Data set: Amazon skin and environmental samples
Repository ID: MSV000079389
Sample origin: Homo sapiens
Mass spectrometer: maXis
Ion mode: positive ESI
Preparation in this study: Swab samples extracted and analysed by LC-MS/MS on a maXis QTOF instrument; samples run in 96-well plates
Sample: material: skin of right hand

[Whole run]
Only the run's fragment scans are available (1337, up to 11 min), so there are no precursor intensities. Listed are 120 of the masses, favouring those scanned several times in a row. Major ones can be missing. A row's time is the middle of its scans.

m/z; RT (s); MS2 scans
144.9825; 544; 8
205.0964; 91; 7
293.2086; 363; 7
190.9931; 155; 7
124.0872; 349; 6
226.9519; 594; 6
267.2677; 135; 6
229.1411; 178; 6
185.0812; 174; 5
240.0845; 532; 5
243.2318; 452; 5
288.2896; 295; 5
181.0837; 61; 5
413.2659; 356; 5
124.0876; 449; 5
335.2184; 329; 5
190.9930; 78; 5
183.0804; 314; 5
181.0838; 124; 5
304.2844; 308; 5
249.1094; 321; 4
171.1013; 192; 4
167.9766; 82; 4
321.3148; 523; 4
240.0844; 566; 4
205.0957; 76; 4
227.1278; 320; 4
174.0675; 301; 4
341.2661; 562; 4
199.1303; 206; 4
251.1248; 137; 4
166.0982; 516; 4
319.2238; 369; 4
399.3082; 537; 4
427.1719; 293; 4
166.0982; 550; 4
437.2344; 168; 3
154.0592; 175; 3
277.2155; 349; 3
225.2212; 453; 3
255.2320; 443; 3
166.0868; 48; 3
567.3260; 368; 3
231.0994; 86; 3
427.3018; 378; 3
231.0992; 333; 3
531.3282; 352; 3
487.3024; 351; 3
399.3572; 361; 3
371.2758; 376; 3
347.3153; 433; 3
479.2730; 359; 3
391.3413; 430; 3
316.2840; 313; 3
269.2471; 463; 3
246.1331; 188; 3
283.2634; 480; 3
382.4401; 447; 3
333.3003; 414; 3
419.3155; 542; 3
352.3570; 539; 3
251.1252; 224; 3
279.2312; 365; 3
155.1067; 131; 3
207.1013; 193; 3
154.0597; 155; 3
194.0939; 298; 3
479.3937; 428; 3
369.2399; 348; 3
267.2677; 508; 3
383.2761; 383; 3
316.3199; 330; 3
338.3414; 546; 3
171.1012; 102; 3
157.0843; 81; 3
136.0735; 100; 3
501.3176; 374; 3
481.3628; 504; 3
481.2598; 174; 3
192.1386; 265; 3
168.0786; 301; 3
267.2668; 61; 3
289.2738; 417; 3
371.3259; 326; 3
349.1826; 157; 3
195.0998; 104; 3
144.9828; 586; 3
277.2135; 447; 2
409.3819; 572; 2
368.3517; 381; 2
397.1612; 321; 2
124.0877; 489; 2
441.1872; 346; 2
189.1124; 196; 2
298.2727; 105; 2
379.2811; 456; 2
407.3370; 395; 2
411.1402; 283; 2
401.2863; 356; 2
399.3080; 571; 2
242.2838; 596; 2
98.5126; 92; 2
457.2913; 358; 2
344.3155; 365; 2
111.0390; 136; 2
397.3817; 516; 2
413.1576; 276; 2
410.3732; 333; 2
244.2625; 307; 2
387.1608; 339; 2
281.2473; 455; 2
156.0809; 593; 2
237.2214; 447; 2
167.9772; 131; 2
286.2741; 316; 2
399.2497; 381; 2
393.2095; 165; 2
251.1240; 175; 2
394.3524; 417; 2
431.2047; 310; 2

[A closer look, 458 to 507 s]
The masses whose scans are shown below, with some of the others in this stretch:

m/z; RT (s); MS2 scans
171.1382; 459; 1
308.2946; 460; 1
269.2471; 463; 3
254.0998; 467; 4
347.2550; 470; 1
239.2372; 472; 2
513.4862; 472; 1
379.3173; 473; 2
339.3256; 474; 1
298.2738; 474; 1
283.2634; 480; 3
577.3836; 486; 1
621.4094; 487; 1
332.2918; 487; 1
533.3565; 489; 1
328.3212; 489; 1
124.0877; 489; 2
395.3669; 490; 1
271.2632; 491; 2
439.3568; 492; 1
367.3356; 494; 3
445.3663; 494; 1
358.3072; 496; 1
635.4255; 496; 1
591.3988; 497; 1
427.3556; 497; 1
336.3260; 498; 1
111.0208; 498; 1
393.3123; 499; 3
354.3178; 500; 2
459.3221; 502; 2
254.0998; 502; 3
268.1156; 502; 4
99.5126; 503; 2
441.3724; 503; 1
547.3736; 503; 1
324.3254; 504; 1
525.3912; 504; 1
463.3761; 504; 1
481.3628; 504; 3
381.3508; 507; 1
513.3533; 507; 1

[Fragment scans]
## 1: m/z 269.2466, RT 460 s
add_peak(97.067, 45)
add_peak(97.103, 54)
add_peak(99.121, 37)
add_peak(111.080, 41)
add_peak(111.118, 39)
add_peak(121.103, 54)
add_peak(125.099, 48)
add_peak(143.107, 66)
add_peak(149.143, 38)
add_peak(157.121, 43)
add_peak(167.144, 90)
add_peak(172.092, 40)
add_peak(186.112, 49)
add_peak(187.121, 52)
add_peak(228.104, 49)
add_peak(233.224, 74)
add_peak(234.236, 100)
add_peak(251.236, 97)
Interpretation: The ion is C17H33O2+. This scan alone may not settle the call.

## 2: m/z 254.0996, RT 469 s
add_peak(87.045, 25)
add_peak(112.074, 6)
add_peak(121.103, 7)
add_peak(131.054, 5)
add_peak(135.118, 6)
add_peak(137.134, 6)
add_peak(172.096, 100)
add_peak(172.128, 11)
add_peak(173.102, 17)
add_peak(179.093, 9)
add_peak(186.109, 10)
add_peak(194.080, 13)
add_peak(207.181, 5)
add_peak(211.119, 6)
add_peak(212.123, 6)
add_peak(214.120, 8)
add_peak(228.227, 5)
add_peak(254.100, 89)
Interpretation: Best ion formula, uncertain: C10H17NNaO5+. This scan alone may not settle the call. Confidence 0.72.
Chance of each structure for C10H17NO5 [M+Na]+:
26% 2-[acetyl(2-acetyloxyethyl)amino]ethyl acetate, CC(=O)OCCN(CCOC(C)=O)C(C)=O
74% not listed
Annotated peaks:
254.100: C10H17NNaO5+ (precursor)
172.096: C8H14NO3+ loss of C2H3NaO2
112.074: C4H11NNaO+
87.045: C4H7O2+

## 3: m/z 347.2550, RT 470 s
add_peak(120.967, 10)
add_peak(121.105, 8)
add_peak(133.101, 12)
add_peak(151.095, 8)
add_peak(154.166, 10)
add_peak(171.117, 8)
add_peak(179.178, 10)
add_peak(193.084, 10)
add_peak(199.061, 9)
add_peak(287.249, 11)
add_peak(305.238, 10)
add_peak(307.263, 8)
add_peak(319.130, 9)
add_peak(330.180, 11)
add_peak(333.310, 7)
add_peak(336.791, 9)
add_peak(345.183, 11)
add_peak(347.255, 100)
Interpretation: Best ion formula, uncertain: C20H36NaO3+. This ion alone may not settle the call.

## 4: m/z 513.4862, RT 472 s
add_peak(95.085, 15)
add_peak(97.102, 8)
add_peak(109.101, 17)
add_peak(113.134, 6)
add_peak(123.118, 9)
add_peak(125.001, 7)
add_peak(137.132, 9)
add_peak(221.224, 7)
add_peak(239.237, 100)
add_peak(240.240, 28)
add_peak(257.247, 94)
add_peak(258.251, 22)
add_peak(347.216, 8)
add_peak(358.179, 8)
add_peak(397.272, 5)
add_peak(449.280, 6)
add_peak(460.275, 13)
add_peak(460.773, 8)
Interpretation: The ion is C32H65O4+. Confidence 1.00.
Annotated peaks:
257.247: C16H33O2+
239.237: C16H31O+
137.132: C10H17+
123.118: C9H15+
109.101: C8H13+
97.102: C7H13+
95.085: C7H11+

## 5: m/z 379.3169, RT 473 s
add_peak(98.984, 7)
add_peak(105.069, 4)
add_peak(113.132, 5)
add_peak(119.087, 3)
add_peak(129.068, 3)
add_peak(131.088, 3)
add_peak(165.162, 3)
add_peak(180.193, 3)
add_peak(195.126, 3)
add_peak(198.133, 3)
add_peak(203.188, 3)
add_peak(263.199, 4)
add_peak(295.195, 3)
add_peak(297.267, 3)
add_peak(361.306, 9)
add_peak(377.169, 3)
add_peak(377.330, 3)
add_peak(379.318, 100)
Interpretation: Precursor loses H2O to 361.306. Small ions: 113.132 C8H17+.

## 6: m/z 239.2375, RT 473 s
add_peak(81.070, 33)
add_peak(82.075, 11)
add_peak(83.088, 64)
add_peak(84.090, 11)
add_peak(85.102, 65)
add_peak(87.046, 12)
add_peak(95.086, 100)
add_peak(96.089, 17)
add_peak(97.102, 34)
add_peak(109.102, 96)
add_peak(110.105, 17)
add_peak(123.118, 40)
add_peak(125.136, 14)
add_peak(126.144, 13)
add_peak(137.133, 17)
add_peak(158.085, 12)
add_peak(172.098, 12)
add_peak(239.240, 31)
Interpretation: Likely formula C16H32O2 ([M+H-H2O]+, ion C16H31O+). Confidence 0.85. Class: Fatty Acyls. This scan alone may not settle the call.
Chance of each structure for C16H32O2 [M+H-H2O]+:
42% Palmitic acid, CCCCCCCCCCCCCCCC(=O)O
3% 2,3-dimethyltetradecanoic acid, CCCCCCCCCCCC(C)C(C)C(=O)O
55% not listed
Annotated peaks:
137.133: C10H17+
109.102: C8H13+
95.086: C7H11+
85.102: C6H13+
81.070: C6H9+

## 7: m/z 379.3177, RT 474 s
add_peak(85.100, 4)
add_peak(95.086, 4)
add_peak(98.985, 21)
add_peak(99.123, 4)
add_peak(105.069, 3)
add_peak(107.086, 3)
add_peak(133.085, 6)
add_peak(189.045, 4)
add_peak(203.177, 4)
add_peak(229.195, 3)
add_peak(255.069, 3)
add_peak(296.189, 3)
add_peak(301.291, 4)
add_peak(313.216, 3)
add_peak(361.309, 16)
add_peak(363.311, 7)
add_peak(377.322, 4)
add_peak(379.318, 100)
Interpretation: Best ion formula, uncertain: C22H44NaO3+. This ion alone may not settle the call.

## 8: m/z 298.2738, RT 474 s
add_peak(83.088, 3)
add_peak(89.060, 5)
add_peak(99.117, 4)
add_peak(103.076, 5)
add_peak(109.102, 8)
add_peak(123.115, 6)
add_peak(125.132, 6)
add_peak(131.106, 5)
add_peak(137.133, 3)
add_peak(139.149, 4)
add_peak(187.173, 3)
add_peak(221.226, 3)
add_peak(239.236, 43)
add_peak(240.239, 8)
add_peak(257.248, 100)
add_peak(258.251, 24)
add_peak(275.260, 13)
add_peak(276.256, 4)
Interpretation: The ion is C18H36NO2+. Confidence 0.95.
Annotated peaks:
257.248: C16H33O2+ loss of C2H3N
239.236: C16H31O+ loss of C2H5NO
131.106: C7H15O2+
125.132: C9H17+
109.102: C8H13+
103.076: C5H11O2+
99.117: C7H15+

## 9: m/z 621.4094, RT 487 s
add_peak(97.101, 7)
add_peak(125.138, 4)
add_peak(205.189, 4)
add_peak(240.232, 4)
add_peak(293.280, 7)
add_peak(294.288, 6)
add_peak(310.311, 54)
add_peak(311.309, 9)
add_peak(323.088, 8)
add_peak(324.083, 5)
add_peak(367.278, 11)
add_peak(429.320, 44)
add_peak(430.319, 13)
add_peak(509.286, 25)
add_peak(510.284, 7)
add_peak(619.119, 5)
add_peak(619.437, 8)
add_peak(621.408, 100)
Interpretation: Small ions: 97.101 C7H13+.

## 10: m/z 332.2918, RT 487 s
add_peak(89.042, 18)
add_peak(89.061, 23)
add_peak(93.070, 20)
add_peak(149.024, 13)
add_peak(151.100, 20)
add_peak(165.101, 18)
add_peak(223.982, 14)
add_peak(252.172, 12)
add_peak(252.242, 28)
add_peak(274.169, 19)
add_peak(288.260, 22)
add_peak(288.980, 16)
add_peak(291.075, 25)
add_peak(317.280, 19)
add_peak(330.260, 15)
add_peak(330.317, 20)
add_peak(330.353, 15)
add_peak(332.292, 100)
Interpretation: Best ion formula, uncertain: C20H39NNaO+. This ion alone may not settle the call.

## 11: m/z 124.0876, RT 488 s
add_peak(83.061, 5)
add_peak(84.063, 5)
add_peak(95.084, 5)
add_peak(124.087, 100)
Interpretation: The ion is C6H10N3+.

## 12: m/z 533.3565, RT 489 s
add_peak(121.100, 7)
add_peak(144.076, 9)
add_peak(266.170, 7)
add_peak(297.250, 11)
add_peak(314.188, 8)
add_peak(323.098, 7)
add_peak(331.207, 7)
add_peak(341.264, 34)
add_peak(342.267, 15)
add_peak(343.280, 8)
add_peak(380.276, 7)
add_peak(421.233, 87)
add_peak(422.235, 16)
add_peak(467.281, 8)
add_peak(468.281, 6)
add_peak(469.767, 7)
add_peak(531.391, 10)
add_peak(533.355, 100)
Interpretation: Small ions: 144.076 C5H10N3O2+, 121.100 C9H13+.

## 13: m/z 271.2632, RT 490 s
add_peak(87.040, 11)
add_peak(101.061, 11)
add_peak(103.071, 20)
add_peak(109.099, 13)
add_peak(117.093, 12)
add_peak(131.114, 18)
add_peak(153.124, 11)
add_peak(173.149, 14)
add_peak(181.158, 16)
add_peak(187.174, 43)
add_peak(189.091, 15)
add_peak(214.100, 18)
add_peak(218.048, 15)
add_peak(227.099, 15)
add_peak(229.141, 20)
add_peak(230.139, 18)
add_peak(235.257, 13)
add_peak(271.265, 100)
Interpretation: Best ion formula, uncertain: C17H35O2+. Much of the strong signal is not assigned to this ion.

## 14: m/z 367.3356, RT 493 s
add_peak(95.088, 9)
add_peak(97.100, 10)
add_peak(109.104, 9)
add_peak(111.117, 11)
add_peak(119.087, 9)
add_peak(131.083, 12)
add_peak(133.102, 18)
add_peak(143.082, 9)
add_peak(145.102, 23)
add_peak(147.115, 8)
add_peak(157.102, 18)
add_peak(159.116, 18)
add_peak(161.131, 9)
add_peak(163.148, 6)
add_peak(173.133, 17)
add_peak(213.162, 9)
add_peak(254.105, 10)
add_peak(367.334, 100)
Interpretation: The ion is C27H43+.

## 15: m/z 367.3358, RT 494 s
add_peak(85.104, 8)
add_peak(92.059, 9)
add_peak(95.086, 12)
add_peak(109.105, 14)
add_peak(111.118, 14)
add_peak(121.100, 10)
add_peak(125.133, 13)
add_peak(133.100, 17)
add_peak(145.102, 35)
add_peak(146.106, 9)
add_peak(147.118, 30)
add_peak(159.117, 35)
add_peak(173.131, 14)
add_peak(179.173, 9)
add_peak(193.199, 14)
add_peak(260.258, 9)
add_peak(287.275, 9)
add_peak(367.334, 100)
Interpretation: The ion is C27H43+. This scan alone may not settle the call.

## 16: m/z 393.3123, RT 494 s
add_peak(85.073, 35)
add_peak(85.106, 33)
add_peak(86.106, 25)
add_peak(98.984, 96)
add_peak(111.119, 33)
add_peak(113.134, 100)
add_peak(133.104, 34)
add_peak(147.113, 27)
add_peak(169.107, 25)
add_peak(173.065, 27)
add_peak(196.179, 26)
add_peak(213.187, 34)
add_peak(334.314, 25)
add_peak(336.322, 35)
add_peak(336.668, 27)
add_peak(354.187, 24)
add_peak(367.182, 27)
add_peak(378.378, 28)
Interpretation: Best ion formula, uncertain: C21H46O4P+. This scan alone may not settle the call. Much of the strong signal is not assigned to this ion.

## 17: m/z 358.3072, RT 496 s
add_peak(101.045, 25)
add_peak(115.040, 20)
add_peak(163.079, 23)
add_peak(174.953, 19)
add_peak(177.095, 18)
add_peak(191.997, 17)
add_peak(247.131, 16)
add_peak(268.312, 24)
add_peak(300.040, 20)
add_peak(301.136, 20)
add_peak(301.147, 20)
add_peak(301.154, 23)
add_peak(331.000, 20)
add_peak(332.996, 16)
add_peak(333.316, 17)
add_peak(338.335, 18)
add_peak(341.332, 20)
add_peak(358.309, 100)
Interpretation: Best ion formula, uncertain: C22H41NNaO+. This ion alone may not settle the call. Much of the strong signal is not assigned to this ion.

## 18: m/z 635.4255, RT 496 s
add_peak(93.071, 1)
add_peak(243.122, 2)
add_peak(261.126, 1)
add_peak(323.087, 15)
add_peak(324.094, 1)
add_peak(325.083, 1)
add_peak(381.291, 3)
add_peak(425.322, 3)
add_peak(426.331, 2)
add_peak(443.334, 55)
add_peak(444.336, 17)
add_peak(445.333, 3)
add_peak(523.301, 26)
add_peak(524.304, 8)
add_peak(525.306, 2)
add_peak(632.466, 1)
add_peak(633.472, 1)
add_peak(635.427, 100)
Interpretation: Ranked ion formulas (unconfirmed): C33H60N2NaO8+ 0.10.

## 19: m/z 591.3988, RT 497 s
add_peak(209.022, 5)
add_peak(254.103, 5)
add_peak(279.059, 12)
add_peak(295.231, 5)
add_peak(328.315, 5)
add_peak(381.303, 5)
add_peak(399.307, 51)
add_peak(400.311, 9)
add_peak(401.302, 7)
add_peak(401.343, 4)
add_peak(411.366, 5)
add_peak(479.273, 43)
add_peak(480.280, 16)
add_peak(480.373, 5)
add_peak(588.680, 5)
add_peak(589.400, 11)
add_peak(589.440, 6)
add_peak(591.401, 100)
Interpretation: No annotation.

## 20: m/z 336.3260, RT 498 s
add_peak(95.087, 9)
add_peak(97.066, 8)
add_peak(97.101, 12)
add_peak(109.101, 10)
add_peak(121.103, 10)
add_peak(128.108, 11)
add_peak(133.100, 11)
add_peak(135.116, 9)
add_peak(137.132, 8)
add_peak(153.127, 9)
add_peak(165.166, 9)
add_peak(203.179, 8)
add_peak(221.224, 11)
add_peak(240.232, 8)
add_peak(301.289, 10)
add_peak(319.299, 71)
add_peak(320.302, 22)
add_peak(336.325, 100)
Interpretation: A weak lead: FA 22:2 amide, C22H41NO, [M+H]+. Confidence 0.87.
Annotated peaks:
336.325: C22H42NO+ (precursor)
319.299: C22H39O+ loss of NH3
301.289: C22H37+ loss of H2O + NH3
240.232: C15H30NO+ loss of C7H12
153.127: C10H17O+
137.132: C10H17+
135.116: C10H15+
133.100: C10H13+
128.108: C7H14NO+
109.101: C8H13+
97.101: C7H13+

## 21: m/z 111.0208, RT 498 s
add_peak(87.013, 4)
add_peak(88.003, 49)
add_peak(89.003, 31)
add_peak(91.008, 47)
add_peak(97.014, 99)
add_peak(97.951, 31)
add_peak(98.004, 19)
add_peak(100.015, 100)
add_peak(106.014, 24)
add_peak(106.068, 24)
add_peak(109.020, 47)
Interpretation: Best ion formula, uncertain: C2H8O3P+. This scan alone may not settle the call. Much of the strong signal is not assigned to this ion.

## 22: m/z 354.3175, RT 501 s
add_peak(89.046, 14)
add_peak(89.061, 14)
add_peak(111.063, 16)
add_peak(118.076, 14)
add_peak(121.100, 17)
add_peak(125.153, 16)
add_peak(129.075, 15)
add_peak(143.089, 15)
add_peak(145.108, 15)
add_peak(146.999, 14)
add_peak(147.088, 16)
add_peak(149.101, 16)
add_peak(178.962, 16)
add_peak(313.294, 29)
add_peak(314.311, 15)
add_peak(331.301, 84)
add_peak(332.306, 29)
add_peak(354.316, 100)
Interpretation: Small ions: 89.061 C4H9O2+.

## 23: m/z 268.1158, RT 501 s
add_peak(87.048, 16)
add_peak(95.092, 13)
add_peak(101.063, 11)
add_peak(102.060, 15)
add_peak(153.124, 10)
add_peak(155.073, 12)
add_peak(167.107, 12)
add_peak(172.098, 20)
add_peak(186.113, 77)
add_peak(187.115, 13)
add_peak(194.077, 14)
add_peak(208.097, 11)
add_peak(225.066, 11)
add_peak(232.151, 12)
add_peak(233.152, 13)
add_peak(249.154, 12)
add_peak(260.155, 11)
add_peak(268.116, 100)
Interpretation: Best ion formula, uncertain: C11H19NNaO5+.

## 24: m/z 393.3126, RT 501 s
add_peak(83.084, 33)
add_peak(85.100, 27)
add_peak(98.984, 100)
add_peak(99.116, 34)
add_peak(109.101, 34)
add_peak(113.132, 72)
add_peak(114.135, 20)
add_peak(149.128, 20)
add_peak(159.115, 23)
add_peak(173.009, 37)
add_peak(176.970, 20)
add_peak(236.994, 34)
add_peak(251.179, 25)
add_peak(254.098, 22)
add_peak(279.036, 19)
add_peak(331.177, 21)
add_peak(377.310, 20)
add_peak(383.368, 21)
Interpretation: Best ion formula, uncertain: C21H46O4P+. This scan alone may not settle the call. Much of the strong signal is not assigned to this ion.

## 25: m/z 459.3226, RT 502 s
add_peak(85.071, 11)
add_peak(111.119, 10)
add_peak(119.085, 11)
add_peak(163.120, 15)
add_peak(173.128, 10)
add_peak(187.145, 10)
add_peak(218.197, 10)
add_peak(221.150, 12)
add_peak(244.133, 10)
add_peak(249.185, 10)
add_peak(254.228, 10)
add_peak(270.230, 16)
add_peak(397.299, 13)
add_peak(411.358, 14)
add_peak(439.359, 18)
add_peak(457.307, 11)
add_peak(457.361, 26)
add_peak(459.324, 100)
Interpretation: Best ion formula, uncertain: C30H44NaO2+. This ion alone may not settle the call.

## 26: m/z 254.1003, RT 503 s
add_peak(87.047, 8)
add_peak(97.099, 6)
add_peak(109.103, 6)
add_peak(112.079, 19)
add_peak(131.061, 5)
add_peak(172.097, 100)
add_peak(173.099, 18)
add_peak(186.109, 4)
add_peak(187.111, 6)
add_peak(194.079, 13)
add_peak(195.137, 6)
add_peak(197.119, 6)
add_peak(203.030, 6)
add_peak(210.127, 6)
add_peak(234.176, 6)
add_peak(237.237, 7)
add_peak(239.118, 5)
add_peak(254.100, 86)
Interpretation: Tentatively 2-[acetyl(2-acetyloxyethyl)amino]ethyl acetate, CC(=O)OCCN(CCOC(C)=O)C(C)=O (C10H17NO5, [M+Na]+). Confidence 0.52. Class: Carboxylic acids and derivatives. This scan alone may not settle the call.
Chance of each structure for C10H17NO5 [M+Na]+:
52% 2-[acetyl(2-acetyloxyethyl)amino]ethyl acetate, CC(=O)OCCN(CCOC(C)=O)C(C)=O
48% not listed
Annotated peaks:
254.100: C10H17NNaO5+ (precursor)
194.079: C8H13NNaO3+ loss of C2H4O2
172.097: C8H14NO3+ loss of C2H3NaO2

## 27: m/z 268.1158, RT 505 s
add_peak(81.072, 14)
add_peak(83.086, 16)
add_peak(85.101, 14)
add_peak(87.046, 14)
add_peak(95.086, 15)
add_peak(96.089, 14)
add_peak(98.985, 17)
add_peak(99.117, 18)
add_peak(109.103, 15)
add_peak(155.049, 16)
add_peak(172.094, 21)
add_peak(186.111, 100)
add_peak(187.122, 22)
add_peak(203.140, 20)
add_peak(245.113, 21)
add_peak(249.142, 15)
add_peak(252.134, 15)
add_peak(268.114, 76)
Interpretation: Best ion formula, uncertain: C11H19NNaO5+.

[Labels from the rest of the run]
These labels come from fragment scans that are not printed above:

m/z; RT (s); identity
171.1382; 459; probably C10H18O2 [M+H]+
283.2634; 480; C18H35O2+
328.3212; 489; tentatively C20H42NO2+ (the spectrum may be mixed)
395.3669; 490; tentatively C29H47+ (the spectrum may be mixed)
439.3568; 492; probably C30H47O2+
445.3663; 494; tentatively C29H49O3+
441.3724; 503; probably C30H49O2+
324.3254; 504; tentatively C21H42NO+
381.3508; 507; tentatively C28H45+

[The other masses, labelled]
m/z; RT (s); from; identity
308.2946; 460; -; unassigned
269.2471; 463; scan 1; probably C17H33O2+
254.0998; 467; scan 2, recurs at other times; tentatively C10H17NNaO5+ (perhaps background, or a peak's tail)
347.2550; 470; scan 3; tentatively C20H36NaO3+
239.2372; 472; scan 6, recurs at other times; probably C16H32O2 [M+H-H2O]+ (perhaps background, or a peak's tail)
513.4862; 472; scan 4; C32H65O4+
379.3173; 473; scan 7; tentatively C22H44NaO3+
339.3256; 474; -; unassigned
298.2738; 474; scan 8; C18H36NO2+
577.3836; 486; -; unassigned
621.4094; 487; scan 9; unassigned
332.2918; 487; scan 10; tentatively C20H39NNaO+
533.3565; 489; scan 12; unassigned
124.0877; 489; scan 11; probably C6H10N3+
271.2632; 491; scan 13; tentatively C17H35O2+ (the spectrum may be mixed)
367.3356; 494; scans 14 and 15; probably C27H43+
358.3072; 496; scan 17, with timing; probably [M+Na]+ of the molecule that gives 336.3260 (tentatively FA 22:2 amide), usually a lab contaminant
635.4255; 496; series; probably a PEG-type polymer or detergent, in a series 44.026 Da apart in neutral mass
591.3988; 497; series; probably a PEG-type polymer or detergent, in a series 44.026 Da apart in neutral mass
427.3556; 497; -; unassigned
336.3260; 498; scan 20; tentatively FA 22:2 amide, C22H41NO [M+H]+, usually a lab contaminant
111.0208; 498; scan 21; tentatively C2H8O3P+ (the spectrum may be mixed)
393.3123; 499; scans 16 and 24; tentatively C21H46O4P+ (the spectrum may be mixed)
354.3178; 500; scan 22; unassigned
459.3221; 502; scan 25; tentatively C30H44NaO2+, in a PEG-type series, so probably a contaminant
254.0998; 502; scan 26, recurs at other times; tentatively 2-[acetyl(2-acetyloxyethyl)amino]ethyl acetate, C10H17NO5 [M+Na]+, usually a lab contaminant (perhaps background, or a peak's tail)
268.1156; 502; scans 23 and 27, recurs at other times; tentatively C11H19NNaO5+ (perhaps background, or a peak's tail)
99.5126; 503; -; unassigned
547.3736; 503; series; probably a PEG-type polymer or detergent, in a series 44.026 Da apart in neutral mass
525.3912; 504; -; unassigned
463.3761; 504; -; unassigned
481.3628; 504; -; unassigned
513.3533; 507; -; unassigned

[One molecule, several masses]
- At 498 s, 2 masses probably come from one molecule, tentatively FA 22:2 amide (C22H41NO), usually a lab contaminant: 336.3260 [M+H]+ and 358.3072 [M+Na]+.